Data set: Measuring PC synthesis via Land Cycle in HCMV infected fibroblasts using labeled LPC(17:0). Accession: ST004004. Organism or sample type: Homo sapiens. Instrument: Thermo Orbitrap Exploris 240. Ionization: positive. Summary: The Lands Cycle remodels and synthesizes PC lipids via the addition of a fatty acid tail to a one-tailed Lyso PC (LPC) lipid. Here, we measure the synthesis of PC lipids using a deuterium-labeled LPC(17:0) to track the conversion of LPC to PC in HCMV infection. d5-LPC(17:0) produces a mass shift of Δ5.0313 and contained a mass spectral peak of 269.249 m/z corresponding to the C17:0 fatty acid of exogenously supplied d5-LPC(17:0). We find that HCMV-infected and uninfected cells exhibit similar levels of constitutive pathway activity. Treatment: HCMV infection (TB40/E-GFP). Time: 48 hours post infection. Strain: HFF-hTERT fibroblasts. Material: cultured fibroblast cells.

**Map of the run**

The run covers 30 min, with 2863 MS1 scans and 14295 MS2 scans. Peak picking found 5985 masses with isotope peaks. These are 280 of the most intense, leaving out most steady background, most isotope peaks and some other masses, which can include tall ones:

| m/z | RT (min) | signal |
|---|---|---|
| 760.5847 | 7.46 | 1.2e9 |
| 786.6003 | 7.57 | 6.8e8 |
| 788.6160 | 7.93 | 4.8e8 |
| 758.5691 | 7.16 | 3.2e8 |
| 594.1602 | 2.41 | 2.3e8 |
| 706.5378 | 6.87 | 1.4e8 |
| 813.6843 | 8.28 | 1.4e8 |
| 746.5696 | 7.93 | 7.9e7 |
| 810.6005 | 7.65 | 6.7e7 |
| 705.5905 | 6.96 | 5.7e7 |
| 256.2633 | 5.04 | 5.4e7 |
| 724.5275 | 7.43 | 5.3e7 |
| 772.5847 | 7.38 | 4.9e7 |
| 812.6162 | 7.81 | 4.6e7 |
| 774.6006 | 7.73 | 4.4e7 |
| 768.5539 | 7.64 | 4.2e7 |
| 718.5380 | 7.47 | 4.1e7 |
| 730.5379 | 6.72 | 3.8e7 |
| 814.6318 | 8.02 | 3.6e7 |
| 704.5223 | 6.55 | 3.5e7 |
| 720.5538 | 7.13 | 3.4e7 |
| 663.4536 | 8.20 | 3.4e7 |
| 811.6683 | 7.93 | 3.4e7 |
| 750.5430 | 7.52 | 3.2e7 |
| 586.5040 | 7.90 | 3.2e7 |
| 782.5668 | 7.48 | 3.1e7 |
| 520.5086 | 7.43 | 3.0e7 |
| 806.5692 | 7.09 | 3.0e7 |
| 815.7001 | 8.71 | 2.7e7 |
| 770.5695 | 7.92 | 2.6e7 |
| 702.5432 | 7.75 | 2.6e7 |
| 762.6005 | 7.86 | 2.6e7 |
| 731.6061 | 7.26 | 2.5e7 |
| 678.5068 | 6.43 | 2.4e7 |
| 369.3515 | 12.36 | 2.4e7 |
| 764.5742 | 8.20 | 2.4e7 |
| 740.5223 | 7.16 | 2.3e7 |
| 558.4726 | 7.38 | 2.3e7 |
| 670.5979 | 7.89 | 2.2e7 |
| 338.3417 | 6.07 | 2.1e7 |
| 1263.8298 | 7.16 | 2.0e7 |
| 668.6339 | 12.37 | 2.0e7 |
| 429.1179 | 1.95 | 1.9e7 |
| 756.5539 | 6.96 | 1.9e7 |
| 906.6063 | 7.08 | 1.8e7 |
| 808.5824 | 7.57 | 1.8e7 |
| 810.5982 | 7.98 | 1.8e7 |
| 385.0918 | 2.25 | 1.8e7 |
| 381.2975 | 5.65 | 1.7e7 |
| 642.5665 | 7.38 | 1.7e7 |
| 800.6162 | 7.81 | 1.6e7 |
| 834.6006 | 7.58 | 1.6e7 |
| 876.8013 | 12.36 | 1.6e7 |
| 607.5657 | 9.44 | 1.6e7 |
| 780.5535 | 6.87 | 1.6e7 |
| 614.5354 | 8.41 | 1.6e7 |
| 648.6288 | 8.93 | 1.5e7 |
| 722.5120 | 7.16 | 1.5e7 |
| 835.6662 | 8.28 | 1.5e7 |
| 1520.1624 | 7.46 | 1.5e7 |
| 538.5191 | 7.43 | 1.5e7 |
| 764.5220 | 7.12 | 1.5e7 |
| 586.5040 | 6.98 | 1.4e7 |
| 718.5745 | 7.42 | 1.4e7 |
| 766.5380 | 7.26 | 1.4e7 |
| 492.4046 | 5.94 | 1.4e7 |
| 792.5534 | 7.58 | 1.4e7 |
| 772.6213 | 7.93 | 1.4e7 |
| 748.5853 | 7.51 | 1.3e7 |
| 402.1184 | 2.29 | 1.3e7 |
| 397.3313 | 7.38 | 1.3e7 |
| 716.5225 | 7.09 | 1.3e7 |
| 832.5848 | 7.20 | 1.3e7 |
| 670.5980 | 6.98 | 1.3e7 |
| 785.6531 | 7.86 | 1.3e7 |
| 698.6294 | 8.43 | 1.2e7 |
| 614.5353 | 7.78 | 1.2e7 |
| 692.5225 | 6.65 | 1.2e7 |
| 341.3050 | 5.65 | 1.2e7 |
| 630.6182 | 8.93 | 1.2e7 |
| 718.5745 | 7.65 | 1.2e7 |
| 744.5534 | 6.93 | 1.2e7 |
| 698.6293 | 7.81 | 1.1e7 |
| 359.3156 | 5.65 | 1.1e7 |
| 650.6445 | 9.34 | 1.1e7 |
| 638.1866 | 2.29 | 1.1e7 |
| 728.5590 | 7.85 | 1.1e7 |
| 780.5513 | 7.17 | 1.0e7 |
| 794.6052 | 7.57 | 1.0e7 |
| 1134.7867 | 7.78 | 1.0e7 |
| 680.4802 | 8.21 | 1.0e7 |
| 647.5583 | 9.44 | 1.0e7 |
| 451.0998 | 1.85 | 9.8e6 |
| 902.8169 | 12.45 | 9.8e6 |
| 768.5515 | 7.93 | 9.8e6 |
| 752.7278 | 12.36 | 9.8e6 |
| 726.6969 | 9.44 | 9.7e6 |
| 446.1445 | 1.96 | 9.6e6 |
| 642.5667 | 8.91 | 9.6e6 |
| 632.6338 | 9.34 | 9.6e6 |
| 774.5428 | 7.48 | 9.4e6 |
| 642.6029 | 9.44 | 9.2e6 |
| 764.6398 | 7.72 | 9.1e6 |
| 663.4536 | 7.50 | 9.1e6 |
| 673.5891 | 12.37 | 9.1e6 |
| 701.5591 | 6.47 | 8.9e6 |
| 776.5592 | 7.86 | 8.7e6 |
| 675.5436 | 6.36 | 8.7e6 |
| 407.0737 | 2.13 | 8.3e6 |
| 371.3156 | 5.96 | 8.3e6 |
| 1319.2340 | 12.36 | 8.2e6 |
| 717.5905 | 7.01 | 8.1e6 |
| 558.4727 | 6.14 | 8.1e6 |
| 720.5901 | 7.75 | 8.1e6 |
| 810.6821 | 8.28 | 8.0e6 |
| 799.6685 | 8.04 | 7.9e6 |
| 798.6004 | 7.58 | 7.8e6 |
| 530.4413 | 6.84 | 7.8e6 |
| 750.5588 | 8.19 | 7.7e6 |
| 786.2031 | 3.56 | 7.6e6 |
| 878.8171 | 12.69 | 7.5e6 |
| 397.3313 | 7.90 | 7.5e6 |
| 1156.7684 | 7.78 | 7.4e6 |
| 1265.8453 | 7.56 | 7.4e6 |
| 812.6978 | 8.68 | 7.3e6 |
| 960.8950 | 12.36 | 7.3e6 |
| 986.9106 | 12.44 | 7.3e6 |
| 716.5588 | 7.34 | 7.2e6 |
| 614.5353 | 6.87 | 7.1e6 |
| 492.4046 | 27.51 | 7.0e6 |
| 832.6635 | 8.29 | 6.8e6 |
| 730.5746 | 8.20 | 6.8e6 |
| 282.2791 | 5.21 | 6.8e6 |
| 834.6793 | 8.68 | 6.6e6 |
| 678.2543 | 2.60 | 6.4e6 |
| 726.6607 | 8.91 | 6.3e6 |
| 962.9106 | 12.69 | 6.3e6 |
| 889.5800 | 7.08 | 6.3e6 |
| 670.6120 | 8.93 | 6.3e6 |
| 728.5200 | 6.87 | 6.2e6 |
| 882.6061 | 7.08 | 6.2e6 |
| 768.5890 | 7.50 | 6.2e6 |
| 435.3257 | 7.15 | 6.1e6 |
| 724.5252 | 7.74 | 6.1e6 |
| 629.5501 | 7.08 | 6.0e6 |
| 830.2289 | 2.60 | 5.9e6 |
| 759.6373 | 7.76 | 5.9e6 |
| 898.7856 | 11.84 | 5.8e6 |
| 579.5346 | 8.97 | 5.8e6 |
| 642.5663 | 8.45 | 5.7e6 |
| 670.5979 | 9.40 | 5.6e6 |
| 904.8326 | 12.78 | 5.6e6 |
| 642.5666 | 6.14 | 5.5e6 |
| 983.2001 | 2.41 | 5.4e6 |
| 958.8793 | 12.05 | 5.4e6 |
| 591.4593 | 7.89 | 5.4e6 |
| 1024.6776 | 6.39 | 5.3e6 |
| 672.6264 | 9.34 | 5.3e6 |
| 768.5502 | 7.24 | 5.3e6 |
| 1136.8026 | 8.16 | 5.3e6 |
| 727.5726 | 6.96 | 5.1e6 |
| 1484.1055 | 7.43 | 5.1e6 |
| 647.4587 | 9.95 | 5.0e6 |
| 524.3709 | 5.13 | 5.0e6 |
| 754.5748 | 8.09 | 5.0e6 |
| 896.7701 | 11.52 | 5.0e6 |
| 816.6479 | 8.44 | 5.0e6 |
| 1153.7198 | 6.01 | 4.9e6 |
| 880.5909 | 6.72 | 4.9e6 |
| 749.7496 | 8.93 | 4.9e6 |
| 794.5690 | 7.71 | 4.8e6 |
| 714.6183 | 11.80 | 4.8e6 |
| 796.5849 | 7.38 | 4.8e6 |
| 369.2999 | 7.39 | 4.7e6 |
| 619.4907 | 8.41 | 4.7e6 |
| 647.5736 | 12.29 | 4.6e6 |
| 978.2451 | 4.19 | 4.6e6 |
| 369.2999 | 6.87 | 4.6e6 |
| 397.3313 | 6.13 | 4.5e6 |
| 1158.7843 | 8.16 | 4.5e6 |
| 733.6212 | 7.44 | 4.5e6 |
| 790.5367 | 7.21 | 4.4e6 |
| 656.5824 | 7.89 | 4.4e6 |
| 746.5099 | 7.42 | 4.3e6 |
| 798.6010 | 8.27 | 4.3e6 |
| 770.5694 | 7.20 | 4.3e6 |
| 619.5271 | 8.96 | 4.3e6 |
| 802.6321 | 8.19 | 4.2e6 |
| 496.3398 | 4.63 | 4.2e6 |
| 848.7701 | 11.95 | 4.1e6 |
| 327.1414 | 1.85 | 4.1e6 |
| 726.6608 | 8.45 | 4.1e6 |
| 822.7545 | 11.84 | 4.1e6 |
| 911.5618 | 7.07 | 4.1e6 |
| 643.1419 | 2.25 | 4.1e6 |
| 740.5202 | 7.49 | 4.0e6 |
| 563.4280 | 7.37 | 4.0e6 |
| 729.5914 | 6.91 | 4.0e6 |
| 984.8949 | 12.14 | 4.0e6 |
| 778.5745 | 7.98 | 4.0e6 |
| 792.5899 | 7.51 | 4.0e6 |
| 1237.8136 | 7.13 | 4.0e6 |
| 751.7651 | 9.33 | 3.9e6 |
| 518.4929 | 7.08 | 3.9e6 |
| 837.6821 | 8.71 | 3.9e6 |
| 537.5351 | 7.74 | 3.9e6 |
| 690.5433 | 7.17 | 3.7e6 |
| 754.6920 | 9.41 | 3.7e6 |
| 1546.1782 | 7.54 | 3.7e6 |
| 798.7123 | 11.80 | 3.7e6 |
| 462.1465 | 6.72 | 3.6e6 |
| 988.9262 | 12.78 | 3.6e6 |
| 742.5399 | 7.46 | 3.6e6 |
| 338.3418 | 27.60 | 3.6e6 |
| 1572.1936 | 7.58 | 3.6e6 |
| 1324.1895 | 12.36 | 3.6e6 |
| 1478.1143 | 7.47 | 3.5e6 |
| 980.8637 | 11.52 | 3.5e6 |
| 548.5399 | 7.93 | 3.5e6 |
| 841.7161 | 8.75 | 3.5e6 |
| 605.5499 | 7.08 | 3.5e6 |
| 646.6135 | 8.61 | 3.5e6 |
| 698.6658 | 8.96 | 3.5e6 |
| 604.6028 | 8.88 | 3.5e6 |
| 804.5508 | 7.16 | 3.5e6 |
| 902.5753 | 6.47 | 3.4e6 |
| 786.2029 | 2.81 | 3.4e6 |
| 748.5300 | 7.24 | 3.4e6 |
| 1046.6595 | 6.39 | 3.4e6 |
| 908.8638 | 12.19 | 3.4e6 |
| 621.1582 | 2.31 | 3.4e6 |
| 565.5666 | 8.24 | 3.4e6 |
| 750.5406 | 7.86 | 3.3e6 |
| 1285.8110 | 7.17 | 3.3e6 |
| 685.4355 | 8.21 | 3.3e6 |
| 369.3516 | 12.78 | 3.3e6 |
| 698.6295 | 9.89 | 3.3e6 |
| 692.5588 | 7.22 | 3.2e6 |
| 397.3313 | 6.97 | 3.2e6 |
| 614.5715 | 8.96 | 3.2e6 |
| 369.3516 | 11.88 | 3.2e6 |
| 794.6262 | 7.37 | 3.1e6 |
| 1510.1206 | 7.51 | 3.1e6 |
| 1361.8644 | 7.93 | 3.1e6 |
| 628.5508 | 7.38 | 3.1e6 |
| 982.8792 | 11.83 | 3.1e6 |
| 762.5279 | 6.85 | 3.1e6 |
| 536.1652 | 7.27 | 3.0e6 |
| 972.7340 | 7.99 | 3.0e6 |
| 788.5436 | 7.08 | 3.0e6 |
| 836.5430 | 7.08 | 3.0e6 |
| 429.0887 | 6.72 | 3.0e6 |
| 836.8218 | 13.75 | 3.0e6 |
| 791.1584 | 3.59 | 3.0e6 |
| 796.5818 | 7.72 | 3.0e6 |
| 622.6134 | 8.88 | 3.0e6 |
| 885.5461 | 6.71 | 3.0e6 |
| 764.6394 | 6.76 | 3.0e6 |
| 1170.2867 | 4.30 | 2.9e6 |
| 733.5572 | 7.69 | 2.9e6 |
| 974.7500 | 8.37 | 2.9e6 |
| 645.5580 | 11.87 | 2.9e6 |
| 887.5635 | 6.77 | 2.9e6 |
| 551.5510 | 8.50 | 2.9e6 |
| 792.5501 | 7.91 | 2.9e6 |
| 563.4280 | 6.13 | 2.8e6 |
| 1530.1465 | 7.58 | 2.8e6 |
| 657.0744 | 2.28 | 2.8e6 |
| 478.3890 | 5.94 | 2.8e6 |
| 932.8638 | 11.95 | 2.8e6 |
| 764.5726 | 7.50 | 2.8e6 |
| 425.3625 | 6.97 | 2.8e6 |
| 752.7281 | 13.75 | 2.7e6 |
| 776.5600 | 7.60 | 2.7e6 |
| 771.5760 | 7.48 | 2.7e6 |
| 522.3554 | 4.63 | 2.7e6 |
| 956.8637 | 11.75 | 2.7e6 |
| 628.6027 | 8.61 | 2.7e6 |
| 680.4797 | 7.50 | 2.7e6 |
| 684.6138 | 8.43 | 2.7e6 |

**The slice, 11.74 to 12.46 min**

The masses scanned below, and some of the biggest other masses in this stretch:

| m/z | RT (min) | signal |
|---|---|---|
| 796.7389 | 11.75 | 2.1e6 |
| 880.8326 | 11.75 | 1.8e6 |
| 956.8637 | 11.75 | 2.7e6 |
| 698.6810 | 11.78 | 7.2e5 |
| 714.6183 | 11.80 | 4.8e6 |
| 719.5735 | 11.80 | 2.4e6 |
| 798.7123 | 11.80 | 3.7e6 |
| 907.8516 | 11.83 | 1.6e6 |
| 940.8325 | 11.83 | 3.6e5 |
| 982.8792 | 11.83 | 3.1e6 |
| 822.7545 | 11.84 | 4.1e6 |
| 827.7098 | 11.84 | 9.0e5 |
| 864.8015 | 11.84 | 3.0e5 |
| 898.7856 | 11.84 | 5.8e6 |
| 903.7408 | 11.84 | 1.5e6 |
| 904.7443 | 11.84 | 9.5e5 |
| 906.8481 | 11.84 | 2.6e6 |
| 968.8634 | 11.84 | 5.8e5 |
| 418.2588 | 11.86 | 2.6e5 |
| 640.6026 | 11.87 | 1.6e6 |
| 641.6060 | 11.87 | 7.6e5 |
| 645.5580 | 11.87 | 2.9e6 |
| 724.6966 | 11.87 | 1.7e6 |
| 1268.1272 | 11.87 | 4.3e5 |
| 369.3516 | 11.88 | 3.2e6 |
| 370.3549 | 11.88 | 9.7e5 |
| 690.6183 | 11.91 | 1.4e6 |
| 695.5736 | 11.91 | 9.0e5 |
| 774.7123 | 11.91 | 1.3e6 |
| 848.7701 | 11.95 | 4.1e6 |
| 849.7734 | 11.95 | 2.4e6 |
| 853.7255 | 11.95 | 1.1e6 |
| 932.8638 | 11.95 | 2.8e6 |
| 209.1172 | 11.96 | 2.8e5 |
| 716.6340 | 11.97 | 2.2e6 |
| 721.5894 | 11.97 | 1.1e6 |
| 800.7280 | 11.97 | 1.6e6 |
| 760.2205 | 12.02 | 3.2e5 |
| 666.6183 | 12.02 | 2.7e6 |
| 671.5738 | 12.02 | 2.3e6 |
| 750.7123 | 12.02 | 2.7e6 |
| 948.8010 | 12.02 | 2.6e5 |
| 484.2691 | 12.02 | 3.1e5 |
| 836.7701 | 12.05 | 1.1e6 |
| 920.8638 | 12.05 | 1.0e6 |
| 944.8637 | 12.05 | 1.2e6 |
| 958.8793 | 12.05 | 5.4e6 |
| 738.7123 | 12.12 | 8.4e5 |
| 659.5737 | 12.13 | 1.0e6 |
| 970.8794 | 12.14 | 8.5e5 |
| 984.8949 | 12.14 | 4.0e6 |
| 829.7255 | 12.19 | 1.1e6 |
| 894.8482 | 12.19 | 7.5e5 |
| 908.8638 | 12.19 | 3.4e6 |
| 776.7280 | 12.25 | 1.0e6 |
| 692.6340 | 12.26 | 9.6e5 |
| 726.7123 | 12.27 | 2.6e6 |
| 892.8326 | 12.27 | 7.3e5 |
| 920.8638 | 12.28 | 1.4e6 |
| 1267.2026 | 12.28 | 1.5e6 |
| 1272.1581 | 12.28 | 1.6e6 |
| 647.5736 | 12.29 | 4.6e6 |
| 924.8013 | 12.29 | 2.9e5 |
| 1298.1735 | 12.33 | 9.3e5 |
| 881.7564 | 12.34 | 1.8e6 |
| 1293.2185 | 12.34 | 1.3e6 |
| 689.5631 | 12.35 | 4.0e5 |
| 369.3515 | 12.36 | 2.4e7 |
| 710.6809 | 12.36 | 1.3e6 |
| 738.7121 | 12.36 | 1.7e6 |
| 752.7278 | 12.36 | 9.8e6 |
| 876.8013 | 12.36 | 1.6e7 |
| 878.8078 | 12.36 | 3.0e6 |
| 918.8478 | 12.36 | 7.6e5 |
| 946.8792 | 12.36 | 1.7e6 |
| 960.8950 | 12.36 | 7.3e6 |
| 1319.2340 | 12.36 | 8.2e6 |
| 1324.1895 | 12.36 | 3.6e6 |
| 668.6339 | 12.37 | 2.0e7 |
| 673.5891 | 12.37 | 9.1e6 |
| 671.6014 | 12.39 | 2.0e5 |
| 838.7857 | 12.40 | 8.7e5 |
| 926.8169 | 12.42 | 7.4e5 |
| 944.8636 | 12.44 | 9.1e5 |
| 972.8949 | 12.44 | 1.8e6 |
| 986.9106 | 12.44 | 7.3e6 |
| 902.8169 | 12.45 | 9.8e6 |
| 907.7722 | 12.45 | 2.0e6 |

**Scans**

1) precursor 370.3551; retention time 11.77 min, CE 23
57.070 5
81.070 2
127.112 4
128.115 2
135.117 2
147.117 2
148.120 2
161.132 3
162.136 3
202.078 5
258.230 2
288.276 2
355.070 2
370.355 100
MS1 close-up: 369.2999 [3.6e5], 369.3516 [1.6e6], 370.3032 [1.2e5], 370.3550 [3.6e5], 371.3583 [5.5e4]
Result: The ion is C27H45+. What was isolated is the M+1 isotope of that ion.

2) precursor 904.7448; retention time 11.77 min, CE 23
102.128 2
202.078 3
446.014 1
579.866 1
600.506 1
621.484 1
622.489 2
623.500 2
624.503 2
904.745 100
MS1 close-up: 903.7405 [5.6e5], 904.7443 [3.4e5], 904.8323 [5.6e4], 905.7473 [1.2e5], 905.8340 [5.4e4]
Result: The ion is C57H100NaO6+. What was isolated is the M+1 isotope of that ion.

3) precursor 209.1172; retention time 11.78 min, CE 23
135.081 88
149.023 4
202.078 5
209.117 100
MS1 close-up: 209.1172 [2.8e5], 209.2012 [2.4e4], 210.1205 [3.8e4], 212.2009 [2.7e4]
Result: Ion C12H17O3+, likely [M+H]+ of C12H16O3; structure open.
Peak assignments: 209.117 precursor; 135.081 C9H11O+ (C3H6O2 lost)

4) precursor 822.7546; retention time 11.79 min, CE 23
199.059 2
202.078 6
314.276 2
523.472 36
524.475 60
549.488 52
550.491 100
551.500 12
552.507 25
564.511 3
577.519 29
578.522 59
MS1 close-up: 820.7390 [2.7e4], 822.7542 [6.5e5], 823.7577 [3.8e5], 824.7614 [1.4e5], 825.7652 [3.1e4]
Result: triacylglycerol; TG 48:1; C51H96O6; [M+NH4]+.
Peak assignments: 577.519 C37H69O4+; 549.488 C35H65O4+; 523.472 C33H63O4+

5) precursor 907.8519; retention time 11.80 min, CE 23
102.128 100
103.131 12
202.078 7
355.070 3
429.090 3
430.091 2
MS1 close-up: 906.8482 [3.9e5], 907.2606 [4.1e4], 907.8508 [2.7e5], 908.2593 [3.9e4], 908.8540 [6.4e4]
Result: Best ion formula, uncertain: C57H112NO6+. What was isolated is the M+1 isotope of that ion.

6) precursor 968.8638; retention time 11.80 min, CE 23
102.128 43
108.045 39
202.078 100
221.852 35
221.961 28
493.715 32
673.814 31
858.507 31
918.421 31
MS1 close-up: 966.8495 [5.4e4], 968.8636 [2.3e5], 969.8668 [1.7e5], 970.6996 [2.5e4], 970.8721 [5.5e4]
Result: Best ion formula, uncertain: C62H114NO6+.

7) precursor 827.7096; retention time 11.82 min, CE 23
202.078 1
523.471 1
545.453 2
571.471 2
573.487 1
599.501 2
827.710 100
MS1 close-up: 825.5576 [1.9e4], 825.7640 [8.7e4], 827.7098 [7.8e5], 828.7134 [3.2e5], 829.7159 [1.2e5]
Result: Appears at about the same time as scan 4, and together they fit one molecule, C51H96O6, as [M+NH4]+ there and [M+Na]+ here. The ion is then C51H96NaO6+.
Peak assignments: 827.710 precursor; 599.501 C37H68NaO4+; 571.471 C35H64NaO4+; 545.453 C33H62NaO4+; 523.471 C33H63O4+

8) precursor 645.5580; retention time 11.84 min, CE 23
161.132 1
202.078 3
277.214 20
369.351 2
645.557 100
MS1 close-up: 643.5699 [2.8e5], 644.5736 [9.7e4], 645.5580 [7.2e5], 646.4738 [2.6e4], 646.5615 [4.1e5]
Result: Tentatively the lipid CE 16:1 (C43H74O2, [M+Na]+). Another ion of the same compound would help confirm this.
Peak assignments: 645.557 precursor; 369.351 C27H45+; 277.214 C16H30NaO2+

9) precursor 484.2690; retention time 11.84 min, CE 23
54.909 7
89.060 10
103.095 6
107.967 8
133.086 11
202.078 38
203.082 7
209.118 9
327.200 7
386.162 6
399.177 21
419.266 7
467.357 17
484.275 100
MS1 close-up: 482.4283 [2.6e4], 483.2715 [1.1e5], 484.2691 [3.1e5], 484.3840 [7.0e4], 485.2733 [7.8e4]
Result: Formula: undetermined. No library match.

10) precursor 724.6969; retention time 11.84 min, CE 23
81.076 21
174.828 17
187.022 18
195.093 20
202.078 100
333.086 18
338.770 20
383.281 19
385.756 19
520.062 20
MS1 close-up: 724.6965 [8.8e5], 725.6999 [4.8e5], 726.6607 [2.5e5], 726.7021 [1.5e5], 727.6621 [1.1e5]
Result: Best ion formula, uncertain: C49H90NO2+. This scan alone may not settle the call. Some main peaks are unassigned, so the spectrum may be mixed.

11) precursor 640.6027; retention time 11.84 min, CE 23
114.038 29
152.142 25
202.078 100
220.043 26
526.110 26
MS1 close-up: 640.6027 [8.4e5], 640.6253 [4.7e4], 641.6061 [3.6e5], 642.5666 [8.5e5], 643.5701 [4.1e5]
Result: Appears at about the same time as scan 8, and the two masses fit one molecule, C43H74O2, as [M+Na]+ there and [M+NH4]+ here. The ion is then C43H78NO2+.

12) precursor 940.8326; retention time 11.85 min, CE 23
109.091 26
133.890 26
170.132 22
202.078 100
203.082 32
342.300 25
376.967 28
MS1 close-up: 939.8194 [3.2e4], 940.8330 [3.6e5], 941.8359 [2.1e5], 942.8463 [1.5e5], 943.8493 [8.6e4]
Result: Best ion formula, uncertain: C60H110NO6+.

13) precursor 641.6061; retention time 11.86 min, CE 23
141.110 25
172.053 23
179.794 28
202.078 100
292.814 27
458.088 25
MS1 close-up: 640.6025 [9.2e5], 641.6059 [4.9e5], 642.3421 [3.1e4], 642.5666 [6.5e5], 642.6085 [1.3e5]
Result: Best ion formula, uncertain: C43H78NO2+. What was isolated is the M+1 isotope of that ion.

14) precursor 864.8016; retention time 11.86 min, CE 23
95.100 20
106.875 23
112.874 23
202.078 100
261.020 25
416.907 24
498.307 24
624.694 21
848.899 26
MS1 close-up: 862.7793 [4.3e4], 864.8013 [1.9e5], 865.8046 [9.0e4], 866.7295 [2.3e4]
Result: Best ion formula, uncertain: C54H106NO6+.

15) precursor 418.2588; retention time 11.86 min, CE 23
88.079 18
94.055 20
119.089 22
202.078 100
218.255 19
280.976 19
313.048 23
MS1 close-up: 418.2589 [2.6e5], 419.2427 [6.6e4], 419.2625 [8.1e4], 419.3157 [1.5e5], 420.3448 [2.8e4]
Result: Best ion formula, uncertain: C24H36NO5+. Another ion of the same compound would help confirm this.

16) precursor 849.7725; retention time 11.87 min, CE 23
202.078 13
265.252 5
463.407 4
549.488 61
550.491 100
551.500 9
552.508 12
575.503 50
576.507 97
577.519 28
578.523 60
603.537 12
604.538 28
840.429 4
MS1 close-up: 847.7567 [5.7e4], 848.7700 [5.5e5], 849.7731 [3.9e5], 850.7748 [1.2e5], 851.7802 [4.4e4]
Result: The ion is C53H102NO6+. What was isolated is the M+1 isotope of that ion.

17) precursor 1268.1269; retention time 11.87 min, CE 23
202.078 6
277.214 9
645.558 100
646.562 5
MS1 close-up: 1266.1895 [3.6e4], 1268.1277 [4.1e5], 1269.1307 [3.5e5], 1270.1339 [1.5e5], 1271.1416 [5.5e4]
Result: Elutes with scan 8, and the two masses fit one molecule, C43H74O2, as [M+Na]+ there and [2M+Na]+ here. The ion is then C86H148NaO4+.

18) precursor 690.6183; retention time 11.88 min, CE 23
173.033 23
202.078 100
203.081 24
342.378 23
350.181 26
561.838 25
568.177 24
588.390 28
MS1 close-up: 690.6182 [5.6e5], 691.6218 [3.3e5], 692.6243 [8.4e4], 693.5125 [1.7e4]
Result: Best ion formula, uncertain: C47H80NO2+. This scan alone may not settle the call. Some main peaks are unassigned, so the spectrum may be mixed.

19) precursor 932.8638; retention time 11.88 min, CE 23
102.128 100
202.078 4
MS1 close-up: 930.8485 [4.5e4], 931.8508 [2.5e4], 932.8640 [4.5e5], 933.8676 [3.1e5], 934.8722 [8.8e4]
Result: Best ion formula, uncertain: C59H114NO6+.

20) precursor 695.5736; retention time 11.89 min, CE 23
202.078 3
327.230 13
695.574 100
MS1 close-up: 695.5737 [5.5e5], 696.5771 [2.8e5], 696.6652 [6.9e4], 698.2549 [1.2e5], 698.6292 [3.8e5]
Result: Tentatively the lipid CE 20:4 (C47H76O2, [M+Na]+). Another ion of the same compound would help confirm this.
Peak assignments: 695.574 precursor; 327.230 C20H32NaO2+; 202.078 C16H10+•

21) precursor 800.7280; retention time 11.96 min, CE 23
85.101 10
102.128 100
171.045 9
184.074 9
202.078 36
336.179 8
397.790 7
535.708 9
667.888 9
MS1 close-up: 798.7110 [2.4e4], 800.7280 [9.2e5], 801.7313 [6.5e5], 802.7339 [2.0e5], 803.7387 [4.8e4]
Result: Formula: undetermined. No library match.

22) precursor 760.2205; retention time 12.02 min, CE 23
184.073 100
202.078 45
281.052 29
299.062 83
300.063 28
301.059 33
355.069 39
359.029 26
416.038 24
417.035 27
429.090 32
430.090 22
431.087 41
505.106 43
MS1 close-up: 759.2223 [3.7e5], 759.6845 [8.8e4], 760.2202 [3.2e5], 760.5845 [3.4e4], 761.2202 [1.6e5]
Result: Formula: undetermined. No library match.

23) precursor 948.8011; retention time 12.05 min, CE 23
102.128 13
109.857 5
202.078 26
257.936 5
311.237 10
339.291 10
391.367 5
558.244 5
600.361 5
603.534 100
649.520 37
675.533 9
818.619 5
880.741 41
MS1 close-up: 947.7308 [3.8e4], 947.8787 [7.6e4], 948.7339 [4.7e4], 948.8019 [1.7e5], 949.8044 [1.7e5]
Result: The ion is C61H106NO6+.
Peak assignments: 880.741 C56H98NO6+ (C5H8 lost); 675.533 C45H71O4+; 649.520 C43H69O4+; 603.534 C39H71O4+; 311.237 C22H31O+; 202.078 C16H10+•

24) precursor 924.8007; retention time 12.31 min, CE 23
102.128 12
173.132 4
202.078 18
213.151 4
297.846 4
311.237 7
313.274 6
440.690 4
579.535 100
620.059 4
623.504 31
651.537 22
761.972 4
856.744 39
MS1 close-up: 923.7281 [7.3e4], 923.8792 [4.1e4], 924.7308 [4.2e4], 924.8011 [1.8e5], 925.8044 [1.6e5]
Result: The ion is C59H106NO6+.
Peak assignments: 623.504 C41H67O4+; 579.535 C37H71O4+; 313.274 C19H37O3+; 311.237 C22H31O+; 202.078 C16H10+•

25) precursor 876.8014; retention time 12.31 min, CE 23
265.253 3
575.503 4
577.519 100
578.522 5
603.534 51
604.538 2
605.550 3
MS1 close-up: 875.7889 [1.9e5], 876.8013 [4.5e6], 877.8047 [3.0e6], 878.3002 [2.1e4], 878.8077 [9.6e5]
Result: Level 3: TG 52:2 | C55H102O6 | [M+NH4]+. Sum composition; the individual chains are not resolved.
Peak assignments: 603.534 C39H71O4+; 577.519 C37H69O4+; 575.503 C37H67O4+

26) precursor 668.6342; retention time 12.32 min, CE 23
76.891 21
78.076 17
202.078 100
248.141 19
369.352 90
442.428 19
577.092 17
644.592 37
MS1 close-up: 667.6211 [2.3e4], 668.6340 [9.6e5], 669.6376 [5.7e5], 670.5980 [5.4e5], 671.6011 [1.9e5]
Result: Fragments are those of a cholesteryl ester. Mass fits CE 18:1, C45H78O2, as [M+NH4]+.
Peak assignments: 369.352 C27H45+

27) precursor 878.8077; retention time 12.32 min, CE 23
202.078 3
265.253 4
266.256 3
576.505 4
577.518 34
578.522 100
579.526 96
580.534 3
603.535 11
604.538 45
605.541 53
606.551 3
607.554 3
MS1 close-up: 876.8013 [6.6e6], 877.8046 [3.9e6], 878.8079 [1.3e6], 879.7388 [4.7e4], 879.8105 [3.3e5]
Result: The ion is C55H106NO6+. What was isolated is the M+2 isotope of that ion.

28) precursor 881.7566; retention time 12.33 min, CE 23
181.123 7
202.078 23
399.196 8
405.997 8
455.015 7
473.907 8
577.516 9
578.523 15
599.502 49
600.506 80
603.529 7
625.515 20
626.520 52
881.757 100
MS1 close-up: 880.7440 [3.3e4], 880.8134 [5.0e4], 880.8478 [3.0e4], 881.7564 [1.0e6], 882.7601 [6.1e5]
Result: Appears at about the same time as scan 25, and the two masses fit one molecule, C55H102O6, as [M+NH4]+ there and [M+Na]+ here. That would make the ion C55H102NaO6+.

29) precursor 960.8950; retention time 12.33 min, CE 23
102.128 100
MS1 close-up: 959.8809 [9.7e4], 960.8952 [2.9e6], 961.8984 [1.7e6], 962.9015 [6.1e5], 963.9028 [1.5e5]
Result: Best ion formula, uncertain: C61H118NO6+. This scan alone may not settle the call.

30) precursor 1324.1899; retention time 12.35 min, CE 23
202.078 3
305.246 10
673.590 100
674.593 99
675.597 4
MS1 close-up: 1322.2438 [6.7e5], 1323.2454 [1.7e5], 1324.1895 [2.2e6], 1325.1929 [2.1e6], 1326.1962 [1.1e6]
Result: Elutes with scan 26, and the two masses fit one molecule, C45H78O2, as [M+NH4]+ there and [2M+Na]+ here. That would make the ion C90H156NaO4+.

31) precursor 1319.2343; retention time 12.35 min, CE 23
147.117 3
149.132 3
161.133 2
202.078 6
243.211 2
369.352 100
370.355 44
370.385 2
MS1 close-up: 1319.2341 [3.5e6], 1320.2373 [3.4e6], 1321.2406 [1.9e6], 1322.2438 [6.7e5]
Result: Appears at about the same time as scan 26, and together they fit one molecule, C45H78O2, as [M+NH4]+ there and [2M+NH4]+ here. Lipid CE 18:1 (C45H78O2, [2M+NH4]+); chains and positions are not fixed. Another ion of the same compound would help confirm this.
Peak assignments: 369.352 C27H45+

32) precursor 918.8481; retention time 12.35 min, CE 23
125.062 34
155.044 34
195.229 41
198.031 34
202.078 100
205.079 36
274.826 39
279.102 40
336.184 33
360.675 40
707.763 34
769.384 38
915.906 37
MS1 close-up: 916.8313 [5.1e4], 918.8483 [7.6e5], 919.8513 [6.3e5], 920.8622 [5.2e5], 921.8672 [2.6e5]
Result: Best ion formula, uncertain: C58H112NO6+. Some main peaks are unassigned, so the spectrum may be mixed.

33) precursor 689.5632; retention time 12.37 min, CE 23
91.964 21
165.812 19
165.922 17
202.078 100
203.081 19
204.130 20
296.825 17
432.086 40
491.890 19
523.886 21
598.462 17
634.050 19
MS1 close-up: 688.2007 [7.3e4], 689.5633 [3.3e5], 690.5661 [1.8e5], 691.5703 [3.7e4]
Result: Elutes with scan 26, and together they fit one molecule, C45H78O2, as [M+NH4]+ there and [M+K]+ here. The ion is then C45H78KO2+.

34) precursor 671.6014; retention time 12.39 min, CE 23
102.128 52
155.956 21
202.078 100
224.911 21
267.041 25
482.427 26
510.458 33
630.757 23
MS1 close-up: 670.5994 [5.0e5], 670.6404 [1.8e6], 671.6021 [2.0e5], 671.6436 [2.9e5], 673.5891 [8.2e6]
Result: The ion is C40H80NO6+. What was isolated is the M+1 isotope of that ion. The spectrum may be mixed.

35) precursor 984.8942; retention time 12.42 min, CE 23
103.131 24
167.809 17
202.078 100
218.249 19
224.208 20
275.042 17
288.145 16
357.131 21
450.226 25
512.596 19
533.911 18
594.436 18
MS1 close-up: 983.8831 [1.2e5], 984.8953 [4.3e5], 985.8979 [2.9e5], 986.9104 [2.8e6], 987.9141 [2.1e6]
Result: Best ion formula, uncertain: C63H118NO6+.

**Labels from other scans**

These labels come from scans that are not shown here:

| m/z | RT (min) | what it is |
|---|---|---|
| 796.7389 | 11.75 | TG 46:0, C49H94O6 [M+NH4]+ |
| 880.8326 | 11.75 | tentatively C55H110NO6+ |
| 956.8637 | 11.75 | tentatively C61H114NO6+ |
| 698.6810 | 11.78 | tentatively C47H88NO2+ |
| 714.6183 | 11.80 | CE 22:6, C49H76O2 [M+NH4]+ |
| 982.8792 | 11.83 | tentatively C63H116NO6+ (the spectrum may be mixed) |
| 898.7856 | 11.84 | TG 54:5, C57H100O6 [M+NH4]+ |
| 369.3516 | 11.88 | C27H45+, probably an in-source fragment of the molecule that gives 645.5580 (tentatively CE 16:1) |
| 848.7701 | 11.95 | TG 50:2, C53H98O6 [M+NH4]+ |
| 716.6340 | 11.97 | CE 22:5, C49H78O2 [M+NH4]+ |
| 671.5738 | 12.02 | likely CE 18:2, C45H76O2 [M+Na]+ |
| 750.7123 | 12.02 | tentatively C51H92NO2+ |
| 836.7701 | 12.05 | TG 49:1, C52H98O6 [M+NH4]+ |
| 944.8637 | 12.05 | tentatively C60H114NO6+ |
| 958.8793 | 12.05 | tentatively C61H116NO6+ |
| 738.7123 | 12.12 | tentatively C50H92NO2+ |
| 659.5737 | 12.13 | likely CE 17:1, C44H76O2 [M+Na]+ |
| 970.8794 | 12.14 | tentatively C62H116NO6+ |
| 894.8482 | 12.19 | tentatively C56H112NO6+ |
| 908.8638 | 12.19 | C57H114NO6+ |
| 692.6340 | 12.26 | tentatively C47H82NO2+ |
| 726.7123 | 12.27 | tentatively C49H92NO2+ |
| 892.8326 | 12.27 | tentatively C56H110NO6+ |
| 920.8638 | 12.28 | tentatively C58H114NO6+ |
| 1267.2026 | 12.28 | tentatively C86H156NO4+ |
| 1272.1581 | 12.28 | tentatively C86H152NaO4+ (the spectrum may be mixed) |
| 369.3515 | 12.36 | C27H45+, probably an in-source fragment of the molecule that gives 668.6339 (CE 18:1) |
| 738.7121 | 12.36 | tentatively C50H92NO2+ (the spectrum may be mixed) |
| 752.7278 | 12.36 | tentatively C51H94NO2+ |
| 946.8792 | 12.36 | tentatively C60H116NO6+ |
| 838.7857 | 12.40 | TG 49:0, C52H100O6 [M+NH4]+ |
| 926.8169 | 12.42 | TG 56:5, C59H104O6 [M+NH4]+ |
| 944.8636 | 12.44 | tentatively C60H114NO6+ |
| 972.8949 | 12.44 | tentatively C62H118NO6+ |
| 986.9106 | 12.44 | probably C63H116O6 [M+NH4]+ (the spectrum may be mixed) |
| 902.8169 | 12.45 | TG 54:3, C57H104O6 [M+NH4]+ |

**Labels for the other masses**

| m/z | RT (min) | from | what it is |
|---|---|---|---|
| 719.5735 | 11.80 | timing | probably [M+Na]+ of the molecule that gives 714.6183 (CE 22:6) |
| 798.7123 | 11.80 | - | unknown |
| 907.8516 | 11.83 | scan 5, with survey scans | probably an isotope peak of 906.8481 |
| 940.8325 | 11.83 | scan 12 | tentatively C60H110NO6+ |
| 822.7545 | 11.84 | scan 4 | TG 48:1, C51H96O6 [M+NH4]+ |
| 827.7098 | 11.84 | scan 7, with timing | probably [M+Na]+ of the molecule that gives 822.7545 (TG 48:1) |
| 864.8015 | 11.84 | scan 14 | tentatively C54H106NO6+ |
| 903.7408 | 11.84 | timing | probably [M+Na]+ of the molecule that gives 898.7856 (TG 54:5) |
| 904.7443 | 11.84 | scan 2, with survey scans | probably an isotope peak of 903.7408 |
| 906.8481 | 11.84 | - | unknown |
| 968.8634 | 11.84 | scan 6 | tentatively C62H114NO6+ |
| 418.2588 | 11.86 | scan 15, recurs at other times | tentatively C24H36NO5+ (perhaps background, or a peak's tail) |
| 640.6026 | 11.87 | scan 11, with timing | probably [M+NH4]+ of the molecule that gives 645.5580 (tentatively CE 16:1) |
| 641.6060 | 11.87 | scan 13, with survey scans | probably an isotope peak of 640.6026 |
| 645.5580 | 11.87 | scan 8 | tentatively CE 16:1, C43H74O2 [M+Na]+ |
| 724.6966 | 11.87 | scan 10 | tentatively C49H90NO2+ (the spectrum may be mixed) |
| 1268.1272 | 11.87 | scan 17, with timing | probably [2M+Na]+ of the molecule that gives 645.5580 (tentatively CE 16:1) |
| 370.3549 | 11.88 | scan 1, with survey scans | probably an isotope peak of 369.3516 |
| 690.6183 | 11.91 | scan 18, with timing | probably [M+NH4]+ of the molecule that gives 695.5736 (tentatively CE 20:4) |
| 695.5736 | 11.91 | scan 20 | tentatively CE 20:4, C47H76O2 [M+Na]+ |
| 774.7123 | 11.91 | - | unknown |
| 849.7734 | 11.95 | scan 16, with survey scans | probably an isotope peak of 848.7701 |
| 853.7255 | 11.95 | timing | probably [M+Na]+ of the molecule that gives 848.7701 (TG 50:2) |
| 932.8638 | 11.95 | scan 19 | tentatively C59H114NO6+ |
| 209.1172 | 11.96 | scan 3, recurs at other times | probably C12H16O3 [M+H]+ (perhaps background, or a peak's tail) |
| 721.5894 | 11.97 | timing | probably [M+Na]+ of the molecule that gives 716.6340 (CE 22:5) |
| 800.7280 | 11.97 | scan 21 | unknown |
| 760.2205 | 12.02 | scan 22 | unknown |
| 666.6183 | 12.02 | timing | probably [M+NH4]+ of the molecule that gives 671.5738 (likely CE 18:2) |
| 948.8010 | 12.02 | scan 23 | C61H106NO6+ |
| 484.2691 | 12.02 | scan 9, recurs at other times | unknown (perhaps background, or a peak's tail) |
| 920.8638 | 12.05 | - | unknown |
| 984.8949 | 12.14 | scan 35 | tentatively C63H118NO6+ |
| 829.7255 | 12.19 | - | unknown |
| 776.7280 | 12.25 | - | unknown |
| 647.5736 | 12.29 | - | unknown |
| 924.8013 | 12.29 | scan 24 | C59H106NO6+ |
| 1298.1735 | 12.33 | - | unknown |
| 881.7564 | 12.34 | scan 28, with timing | probably [M+Na]+ of the molecule that gives 876.8013 (TG 52:2) |
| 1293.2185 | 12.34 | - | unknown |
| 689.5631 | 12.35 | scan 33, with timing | probably [M+K]+ of the molecule that gives 668.6339 (CE 18:1) |
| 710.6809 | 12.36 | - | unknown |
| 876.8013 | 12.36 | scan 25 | TG 52:2, C55H102O6 [M+NH4]+ |
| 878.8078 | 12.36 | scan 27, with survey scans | probably an isotope peak of 876.8013 |
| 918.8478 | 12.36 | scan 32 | tentatively C58H112NO6+ (the spectrum may be mixed) |
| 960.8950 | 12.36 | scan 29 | tentatively C61H118NO6+ |
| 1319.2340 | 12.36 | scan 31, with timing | probably [2M+NH4]+ of the molecule that gives 668.6339 (CE 18:1) |
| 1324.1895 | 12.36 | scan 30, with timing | probably [2M+Na]+ of the molecule that gives 668.6339 (CE 18:1) |
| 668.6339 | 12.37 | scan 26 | CE 18:1, C45H78O2 [M+NH4]+ |
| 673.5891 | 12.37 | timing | probably [M+Na]+ of the molecule that gives 668.6339 (CE 18:1) |
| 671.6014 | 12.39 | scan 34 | perhaps an isotope peak of C40H80NO6+ |
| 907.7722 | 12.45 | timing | probably [M+Na]+ of the molecule that gives 902.8169 (TG 54:3) |

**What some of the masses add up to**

- At 11.80 min, 2 masses probably come from one molecule, CE 22:6 (C49H76O2): 714.6183 [M+NH4]+ and 719.5735 [M+Na]+.
- At 11.84 min, 2 masses probably come from one molecule, TG 48:1 (C51H96O6): 822.7545 [M+NH4]+ and 827.7098 [M+Na]+.
- At 11.84 min, 2 masses probably come from one molecule, TG 54:5 (C57H100O6): 898.7856 [M+NH4]+ and 903.7408 [M+Na]+.
- At 11.87 min, 4 masses probably come from one molecule, tentatively CE 16:1 (C43H74O2): 645.5580 [M+Na]+, 640.6026 [M+NH4]+, 1268.1272 [2M+Na]+ and 369.3516 fragment.
- At 11.91 min, 2 masses probably come from one molecule, tentatively CE 20:4 (C47H76O2): 695.5736 [M+Na]+ and 690.6183 [M+NH4]+.
- At 11.95 min, 2 masses probably come from one molecule, TG 50:2 (C53H98O6): 848.7701 [M+NH4]+ and 853.7255 [M+Na]+.
- At 11.97 min, 2 masses probably come from one molecule, CE 22:5 (C49H78O2): 716.6340 [M+NH4]+ and 721.5894 [M+Na]+.
- At 12.02 min, 2 masses probably come from one molecule, likely CE 18:2 (C45H76O2): 671.5738 [M+Na]+ and 666.6183 [M+NH4]+.
- At 12.36 min, 2 masses probably come from one molecule, TG 52:2 (C55H102O6): 876.8013 [M+NH4]+ and 881.7564 [M+Na]+.
- At 12.37 min, 6 masses probably come from one molecule, CE 18:1 (C45H78O2): 668.6339 [M+NH4]+, 673.5891 [M+Na]+, 689.5631 [M+K]+, 1324.1895 [2M+Na]+, 1319.2340 [2M+NH4]+ and 369.3515 fragment.
- At 12.45 min, 2 masses probably come from one molecule, TG 54:3 (C57H104O6): 902.8169 [M+NH4]+ and 907.7722 [M+Na]+.